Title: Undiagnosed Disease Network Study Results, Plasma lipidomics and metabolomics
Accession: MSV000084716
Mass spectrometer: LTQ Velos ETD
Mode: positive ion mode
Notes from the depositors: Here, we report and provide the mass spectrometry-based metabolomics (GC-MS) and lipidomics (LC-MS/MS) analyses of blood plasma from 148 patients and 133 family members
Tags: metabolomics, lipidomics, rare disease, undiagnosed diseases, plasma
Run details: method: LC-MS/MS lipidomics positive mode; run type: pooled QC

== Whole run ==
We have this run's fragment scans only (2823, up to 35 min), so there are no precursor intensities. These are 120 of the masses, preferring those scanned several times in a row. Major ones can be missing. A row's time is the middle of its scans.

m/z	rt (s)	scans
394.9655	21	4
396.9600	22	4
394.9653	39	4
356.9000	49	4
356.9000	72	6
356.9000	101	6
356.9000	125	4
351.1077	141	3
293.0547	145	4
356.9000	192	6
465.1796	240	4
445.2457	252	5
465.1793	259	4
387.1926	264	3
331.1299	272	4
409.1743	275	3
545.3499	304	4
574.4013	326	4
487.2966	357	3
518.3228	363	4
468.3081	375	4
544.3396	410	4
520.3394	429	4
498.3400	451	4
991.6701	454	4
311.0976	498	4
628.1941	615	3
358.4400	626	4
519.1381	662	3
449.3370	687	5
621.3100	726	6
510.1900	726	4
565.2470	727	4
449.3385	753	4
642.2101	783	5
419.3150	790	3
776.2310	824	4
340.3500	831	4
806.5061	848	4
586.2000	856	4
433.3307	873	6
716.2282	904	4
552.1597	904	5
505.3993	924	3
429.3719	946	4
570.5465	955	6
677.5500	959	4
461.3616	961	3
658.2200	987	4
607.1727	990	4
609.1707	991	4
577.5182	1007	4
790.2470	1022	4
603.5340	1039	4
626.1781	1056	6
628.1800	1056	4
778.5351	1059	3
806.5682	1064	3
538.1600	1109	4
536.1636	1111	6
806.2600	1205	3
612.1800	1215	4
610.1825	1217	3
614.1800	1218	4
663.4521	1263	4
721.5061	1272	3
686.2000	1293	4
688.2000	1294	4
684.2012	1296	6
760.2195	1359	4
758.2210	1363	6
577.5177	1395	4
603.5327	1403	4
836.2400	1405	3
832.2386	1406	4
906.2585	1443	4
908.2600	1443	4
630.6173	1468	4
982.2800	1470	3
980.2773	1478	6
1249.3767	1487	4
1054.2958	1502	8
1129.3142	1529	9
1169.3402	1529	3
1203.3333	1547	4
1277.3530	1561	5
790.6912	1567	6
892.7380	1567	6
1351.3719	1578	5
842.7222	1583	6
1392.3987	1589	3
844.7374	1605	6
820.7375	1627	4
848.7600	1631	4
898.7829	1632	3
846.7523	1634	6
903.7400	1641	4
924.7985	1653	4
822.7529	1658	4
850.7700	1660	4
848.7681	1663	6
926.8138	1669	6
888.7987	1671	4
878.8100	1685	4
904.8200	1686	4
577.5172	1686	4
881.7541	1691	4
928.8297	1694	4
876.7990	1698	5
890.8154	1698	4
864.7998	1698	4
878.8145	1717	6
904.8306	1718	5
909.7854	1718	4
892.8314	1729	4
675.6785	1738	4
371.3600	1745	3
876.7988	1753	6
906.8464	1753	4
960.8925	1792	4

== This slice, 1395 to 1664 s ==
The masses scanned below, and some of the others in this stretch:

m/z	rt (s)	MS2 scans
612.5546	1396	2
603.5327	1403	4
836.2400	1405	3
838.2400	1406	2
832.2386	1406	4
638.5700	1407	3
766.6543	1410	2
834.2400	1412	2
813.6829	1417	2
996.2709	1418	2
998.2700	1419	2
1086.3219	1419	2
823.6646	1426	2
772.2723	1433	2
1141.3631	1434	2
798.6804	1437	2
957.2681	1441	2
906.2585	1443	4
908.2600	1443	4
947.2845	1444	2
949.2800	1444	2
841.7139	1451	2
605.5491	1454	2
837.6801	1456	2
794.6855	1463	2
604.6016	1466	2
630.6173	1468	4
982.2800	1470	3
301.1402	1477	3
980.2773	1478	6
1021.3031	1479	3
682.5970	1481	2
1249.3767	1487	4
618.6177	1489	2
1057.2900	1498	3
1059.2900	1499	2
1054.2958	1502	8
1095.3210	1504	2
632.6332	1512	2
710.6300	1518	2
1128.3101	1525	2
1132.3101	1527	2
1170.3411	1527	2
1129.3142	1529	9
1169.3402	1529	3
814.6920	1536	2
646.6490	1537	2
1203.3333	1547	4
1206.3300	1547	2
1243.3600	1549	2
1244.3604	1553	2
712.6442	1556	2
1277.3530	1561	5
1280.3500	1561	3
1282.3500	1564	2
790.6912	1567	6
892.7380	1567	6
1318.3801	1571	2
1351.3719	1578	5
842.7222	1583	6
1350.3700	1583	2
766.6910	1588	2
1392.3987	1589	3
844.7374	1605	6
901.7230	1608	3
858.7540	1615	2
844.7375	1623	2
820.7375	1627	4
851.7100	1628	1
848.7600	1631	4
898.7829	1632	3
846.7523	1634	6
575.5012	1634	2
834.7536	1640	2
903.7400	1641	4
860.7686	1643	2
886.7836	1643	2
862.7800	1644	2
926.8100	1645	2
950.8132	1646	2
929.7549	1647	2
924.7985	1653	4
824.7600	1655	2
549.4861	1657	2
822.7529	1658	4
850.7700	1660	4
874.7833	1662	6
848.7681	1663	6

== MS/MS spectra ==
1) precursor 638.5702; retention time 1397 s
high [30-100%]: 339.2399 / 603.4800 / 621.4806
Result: Best ion formula, uncertain: C39H76NO5+. A better scan would help confirm this. Some main peaks are unassigned, so the spectrum may be mixed.

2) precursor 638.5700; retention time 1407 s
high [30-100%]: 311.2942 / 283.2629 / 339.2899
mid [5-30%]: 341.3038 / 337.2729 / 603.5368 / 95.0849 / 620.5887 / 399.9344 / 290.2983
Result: [M+NH4]+ of DG 36:2, C39H72O5 (rule-based lipid annotation).
Peak assignments:
  95.0849 = C7H11+
  283.2629 = C18H35O2+
  311.2942 = C20H39O2+
  337.2729 = C21H37O3+
  339.2899 = C21H39O3+
  341.3038 = C21H41O3+
  603.5368 = C39H71O4+ (H2O + NH3 lost)

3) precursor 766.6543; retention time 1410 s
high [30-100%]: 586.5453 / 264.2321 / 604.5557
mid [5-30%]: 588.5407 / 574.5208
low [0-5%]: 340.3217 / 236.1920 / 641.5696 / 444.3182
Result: Ion C46H88NO7+, likely [M+H-H2O]+ of C46H89NO8; structure open. A better scan would help confirm this. (p = 0.91).
Peak assignments:
  264.2321 = C17H30NO+
  574.5208 = C37H68NO3+
  586.5453 = C43H70+•
  604.5557 = C43H72O+•

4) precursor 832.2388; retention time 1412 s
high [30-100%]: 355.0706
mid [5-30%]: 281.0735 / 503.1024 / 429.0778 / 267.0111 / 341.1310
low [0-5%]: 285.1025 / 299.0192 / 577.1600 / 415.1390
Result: Reads as siloxane background ion. A better scan would help confirm this. (p = 0.93)

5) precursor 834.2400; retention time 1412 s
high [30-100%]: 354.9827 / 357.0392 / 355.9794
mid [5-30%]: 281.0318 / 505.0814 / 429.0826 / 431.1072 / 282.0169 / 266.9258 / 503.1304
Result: Reads as siloxane background ion. A better scan would help confirm this. (p = 0.93)

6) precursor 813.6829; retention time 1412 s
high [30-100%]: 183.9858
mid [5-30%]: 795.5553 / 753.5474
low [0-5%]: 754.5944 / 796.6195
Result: Best ion formula, uncertain: C47H94N2O6P+. A better scan would help confirm this.

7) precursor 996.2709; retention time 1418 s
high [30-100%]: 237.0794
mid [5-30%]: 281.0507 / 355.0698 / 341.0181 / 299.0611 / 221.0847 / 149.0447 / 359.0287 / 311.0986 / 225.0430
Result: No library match. No confident formula. Fragments with one fitting formula: 149.0447 C5H9O5+.

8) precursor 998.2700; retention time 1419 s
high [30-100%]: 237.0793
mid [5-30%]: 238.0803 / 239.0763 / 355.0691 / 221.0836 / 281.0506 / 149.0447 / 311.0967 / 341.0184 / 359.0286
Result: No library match. No confident formula. Fragments with one fitting formula: 149.0447 C5H9O5+.

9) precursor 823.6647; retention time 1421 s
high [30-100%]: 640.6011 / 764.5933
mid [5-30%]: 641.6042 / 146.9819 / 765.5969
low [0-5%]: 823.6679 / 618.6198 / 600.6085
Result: Ion C46H93N2NaO6P+, likely [M+Na]+ of C46H93N2O6P; structure open. (p = 0.91). Likely class: Sphingolipids.
Peak assignments:
  146.9819 = C2H5NaO4P+
  764.5933 = C43H84NNaO6P+ (C3H9N lost)
  823.6679 = precursor

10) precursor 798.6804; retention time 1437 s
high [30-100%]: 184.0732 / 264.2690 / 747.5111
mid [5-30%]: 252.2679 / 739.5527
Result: HexCer 18:1;O2/23:0, C47H91NO8, [M+H]+; hexosylceramide by its class-specific fragments.
Peak assignments:
  252.2679 = C17H34N+
  264.2690 = C18H34N+

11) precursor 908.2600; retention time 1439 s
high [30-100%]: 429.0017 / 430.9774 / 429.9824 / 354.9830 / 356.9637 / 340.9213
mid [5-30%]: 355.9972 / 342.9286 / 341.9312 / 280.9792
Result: Reads as siloxane background ion. A better scan would help confirm this. (p = 0.93)

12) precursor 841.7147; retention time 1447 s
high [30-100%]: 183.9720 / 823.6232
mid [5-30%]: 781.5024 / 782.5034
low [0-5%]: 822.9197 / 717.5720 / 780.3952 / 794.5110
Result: Best ion formula, uncertain: C49H98N2O6P+. A better scan would help confirm this. Some main peaks are unassigned, so the spectrum may be mixed.

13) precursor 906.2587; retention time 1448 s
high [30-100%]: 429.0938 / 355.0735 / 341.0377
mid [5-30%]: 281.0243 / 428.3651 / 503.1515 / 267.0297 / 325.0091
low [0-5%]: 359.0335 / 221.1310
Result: Reads as siloxane background ion. A better scan would help confirm this. (p = 0.93)

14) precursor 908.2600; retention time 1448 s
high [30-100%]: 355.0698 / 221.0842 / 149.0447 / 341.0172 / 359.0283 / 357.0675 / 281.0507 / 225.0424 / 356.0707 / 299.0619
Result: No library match. No confident formula. Fragments with one fitting formula: 149.0447 C5H9O5+.

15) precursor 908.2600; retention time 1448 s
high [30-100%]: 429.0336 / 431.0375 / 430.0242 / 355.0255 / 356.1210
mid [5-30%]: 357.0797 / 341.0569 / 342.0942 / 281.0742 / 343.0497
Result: Reads as siloxane background ion. A better scan would help confirm this. (p = 0.93)

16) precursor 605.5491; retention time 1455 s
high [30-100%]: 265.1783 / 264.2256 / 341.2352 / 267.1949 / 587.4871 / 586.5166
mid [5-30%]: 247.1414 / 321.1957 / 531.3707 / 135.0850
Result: Ion formula C39H73O4+; adduct and structure open. A better scan would help confirm this. Some main peaks are unassigned, so the spectrum may be mixed.

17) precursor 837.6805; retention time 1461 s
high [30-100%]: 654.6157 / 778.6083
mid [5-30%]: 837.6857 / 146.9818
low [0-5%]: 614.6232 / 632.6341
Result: Probably SM 42:1;O2, C47H95N2O6P, as [M+Na]+. (p = 0.83).
Peak assignments:
  146.9818 = C2H5NaO4P+
  778.6083 = C44H86NNaO6P+ (C3H9N lost)
  837.6857 = precursor

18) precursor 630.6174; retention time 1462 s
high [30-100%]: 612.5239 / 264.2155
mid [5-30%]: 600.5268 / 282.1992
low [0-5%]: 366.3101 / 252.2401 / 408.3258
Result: Reads as inorganic or metal-containing ion. A better scan would help confirm this. (p = 0.78)

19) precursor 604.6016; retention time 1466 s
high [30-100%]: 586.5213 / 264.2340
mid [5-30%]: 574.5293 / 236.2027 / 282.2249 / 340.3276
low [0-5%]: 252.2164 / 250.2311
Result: Reads as inorganic or metal-containing ion. (p = 0.80)

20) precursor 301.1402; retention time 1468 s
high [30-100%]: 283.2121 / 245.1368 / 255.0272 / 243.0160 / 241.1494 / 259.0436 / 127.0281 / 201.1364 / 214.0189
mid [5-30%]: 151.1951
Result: Ion formula C16H22NaO4+; adduct and structure open. Another ion of the same compound would help confirm this. Some main peaks are unassigned, so the spectrum may be mixed.

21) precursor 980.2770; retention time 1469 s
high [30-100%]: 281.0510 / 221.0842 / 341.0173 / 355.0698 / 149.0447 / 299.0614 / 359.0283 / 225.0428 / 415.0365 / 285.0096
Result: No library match. No confident formula. Fragments with one fitting formula: 149.0447 C5H9O5+.

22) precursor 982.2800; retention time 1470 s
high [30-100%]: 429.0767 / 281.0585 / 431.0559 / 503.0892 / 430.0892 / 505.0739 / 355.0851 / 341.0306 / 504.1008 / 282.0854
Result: Best ion formula, uncertain: C43H52NO25+. (p = 0.59).
Peak assignments:
  355.0851 = C22H13NO4+•
  430.0892 = C21H18O10+•

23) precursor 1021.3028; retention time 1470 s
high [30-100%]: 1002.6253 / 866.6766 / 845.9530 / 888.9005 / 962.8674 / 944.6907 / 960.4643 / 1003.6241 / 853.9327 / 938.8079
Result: Best ion formula, uncertain: C47H54N2NaO22+. Another ion of the same compound would help confirm this. Some main peaks are unassigned, so the spectrum may be mixed.

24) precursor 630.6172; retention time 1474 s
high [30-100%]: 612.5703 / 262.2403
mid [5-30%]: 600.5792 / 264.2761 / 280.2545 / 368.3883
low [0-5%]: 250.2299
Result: Best ion formula, uncertain: C42H80NO2+. A better scan would help confirm this. Some main peaks are unassigned, so the spectrum may be mixed.

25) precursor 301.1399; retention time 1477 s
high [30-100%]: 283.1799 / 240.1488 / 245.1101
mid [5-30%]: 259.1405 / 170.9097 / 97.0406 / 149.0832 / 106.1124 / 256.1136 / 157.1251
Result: Best ion formula, uncertain: C16H22NaO4+. A better scan would help confirm this.

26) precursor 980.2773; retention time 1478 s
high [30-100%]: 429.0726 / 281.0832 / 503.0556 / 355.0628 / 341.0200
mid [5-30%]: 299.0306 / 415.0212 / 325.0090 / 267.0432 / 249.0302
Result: Ion C45H51NNaO22+, likely [M+Na]+ of C45H51NO22; structure open. A better scan would help confirm this. (p = 0.79).
Peak assignments:
  355.0628 = C13H16NaO10+

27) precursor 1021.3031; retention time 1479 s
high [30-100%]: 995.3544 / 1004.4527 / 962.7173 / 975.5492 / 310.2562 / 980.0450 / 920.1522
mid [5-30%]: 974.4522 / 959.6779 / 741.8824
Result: Best ion formula, uncertain: C47H54N2NaO22+. Another ion of the same compound would help confirm this. Some main peaks are unassigned, so the spectrum may be mixed.

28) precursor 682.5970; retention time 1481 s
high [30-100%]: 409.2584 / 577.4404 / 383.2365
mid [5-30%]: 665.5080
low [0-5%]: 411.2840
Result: Ion formula C41H80NO6+; adduct and structure open. A better scan would help confirm this. Some main peaks are unassigned, so the spectrum may be mixed.

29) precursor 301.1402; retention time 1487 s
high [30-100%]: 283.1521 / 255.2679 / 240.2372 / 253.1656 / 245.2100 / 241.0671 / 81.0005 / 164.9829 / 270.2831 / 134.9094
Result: Best ion formula, uncertain: C16H22NaO4+. A better scan would help confirm this. Some main peaks are unassigned, so the spectrum may be mixed.

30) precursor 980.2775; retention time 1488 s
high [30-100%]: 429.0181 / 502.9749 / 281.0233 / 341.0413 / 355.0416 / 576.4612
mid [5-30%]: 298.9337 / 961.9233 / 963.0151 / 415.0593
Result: Ion C45H51NNaO22+, likely [M+Na]+ of C45H51NO22; structure open. A better scan would help confirm this. (p = 0.86).
Peak assignments:
  341.0413 = C19H10NaO5+
  355.0416 = C16H12NaO8+

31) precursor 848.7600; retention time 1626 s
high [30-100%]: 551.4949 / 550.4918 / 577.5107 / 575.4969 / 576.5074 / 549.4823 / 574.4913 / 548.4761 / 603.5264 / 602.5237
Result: Ion formula C53H100NO6+; adduct and structure open. What was isolated is the M+2 isotope of that ion.

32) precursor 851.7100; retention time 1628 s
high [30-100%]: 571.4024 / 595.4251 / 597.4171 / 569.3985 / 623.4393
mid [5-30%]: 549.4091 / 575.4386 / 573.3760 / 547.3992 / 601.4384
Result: Ion formula C53H96NaO6+; adduct and structure open. A better scan would help confirm this.

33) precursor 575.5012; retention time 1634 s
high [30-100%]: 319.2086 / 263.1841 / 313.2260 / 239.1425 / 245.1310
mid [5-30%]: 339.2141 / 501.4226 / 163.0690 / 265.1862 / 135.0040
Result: Ion formula C37H67O4+; adduct and structure open. A better scan would help confirm this. Some main peaks are unassigned, so the spectrum may be mixed.

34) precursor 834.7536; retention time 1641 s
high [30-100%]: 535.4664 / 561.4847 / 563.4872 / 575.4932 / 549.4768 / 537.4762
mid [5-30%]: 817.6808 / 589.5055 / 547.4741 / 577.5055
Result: Ion formula C52H100NO6+; adduct and structure open. A better scan would help confirm this.

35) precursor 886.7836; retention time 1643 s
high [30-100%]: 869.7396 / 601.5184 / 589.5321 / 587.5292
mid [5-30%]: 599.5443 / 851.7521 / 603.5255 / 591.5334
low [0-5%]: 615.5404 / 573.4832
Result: Ion formula C56H104NO6+; adduct and structure open.

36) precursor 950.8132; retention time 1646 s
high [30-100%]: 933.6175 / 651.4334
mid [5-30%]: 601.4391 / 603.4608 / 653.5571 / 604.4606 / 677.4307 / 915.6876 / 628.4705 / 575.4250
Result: Best ion formula, uncertain: C61H108NO6+. Some main peaks are unassigned, so the spectrum may be mixed.

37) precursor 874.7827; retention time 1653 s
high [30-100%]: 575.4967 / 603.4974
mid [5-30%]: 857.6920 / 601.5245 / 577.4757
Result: Ion formula C55H104NO6+; adduct and structure open. Some main peaks are unassigned, so the spectrum may be mixed.

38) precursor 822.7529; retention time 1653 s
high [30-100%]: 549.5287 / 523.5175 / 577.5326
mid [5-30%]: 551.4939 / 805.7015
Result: Best ion formula, uncertain: C51H100NO6+. A better scan would help confirm this.

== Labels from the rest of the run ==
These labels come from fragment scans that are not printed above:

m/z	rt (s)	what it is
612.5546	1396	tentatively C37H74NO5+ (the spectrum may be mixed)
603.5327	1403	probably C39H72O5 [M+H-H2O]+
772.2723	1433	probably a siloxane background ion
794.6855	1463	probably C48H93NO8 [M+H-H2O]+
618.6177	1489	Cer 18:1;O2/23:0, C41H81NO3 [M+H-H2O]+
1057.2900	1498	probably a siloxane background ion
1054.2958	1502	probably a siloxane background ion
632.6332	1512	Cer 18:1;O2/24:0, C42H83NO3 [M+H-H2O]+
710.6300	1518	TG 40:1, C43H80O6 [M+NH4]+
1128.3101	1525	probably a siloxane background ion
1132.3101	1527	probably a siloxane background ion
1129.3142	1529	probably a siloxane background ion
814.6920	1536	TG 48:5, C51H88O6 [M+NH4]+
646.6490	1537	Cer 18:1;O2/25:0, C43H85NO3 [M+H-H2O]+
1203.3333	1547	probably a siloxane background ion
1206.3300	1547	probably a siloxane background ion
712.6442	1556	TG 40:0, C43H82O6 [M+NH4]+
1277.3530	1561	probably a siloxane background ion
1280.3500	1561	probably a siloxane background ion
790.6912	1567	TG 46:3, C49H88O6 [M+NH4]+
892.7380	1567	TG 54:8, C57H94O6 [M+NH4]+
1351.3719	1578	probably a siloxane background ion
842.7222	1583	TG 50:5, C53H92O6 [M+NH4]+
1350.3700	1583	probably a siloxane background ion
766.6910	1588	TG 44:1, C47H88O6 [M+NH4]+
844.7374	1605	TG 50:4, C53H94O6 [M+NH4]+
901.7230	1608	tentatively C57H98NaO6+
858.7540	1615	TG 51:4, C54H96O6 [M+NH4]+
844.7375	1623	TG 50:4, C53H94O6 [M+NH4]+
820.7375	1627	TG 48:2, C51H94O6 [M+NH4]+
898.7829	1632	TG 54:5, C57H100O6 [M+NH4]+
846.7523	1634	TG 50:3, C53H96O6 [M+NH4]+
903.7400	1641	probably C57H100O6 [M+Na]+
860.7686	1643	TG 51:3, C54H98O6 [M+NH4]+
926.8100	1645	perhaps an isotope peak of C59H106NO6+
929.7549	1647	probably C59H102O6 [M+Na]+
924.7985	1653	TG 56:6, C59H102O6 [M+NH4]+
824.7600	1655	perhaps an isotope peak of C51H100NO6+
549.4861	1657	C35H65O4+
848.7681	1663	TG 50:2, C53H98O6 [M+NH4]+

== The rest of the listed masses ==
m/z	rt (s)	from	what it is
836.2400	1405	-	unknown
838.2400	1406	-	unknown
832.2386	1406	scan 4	probably a siloxane background ion
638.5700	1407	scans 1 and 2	DG 36:2, C39H72O5 [M+NH4]+
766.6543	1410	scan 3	probably C46H89NO8 [M+H-H2O]+
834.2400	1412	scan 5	probably a siloxane background ion
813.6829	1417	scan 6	tentatively C47H94N2O6P+
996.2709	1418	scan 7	unknown
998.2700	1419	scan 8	unknown
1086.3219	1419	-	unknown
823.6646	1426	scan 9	probably C46H93N2O6P [M+Na]+
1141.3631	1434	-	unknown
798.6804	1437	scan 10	HexCer 18:1;O2/23:0, C47H91NO8 [M+H]+
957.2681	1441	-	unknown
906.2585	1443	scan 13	probably a siloxane background ion
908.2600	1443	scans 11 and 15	probably a siloxane background ion
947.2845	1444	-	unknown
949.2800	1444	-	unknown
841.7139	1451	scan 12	tentatively C49H98N2O6P+ (the spectrum may be mixed)
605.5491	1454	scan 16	probably C39H73O4+ (the spectrum may be mixed)
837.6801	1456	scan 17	likely SM 42:1;O2, C47H95N2O6P [M+Na]+
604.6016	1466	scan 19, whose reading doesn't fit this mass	unknown
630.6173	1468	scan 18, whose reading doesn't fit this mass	unknown
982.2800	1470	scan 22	tentatively C43H52NO25+
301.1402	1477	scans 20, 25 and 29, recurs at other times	probably C16H22NaO4+ (the spectrum may be mixed) (perhaps background, or a peak's tail)
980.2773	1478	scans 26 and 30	probably C45H51NO22 [M+Na]+
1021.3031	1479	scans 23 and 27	tentatively C47H54N2NaO22+ (the spectrum may be mixed)
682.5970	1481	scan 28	probably C41H80NO6+ (the spectrum may be mixed)
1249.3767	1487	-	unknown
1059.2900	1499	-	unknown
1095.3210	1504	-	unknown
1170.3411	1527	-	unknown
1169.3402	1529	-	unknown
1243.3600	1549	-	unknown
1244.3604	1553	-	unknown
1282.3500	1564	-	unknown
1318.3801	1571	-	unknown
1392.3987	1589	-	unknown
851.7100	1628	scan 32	probably C53H96NaO6+
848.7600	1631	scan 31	perhaps an isotope peak of C53H100NO6+
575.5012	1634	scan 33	probably C37H67O4+ (the spectrum may be mixed)
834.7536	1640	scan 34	probably C52H100NO6+
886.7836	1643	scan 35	probably C56H104NO6+
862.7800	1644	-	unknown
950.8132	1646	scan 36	tentatively C61H108NO6+ (the spectrum may be mixed)
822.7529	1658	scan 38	tentatively C51H100NO6+
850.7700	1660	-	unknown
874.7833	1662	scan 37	probably C55H104NO6+ (the spectrum may be mixed)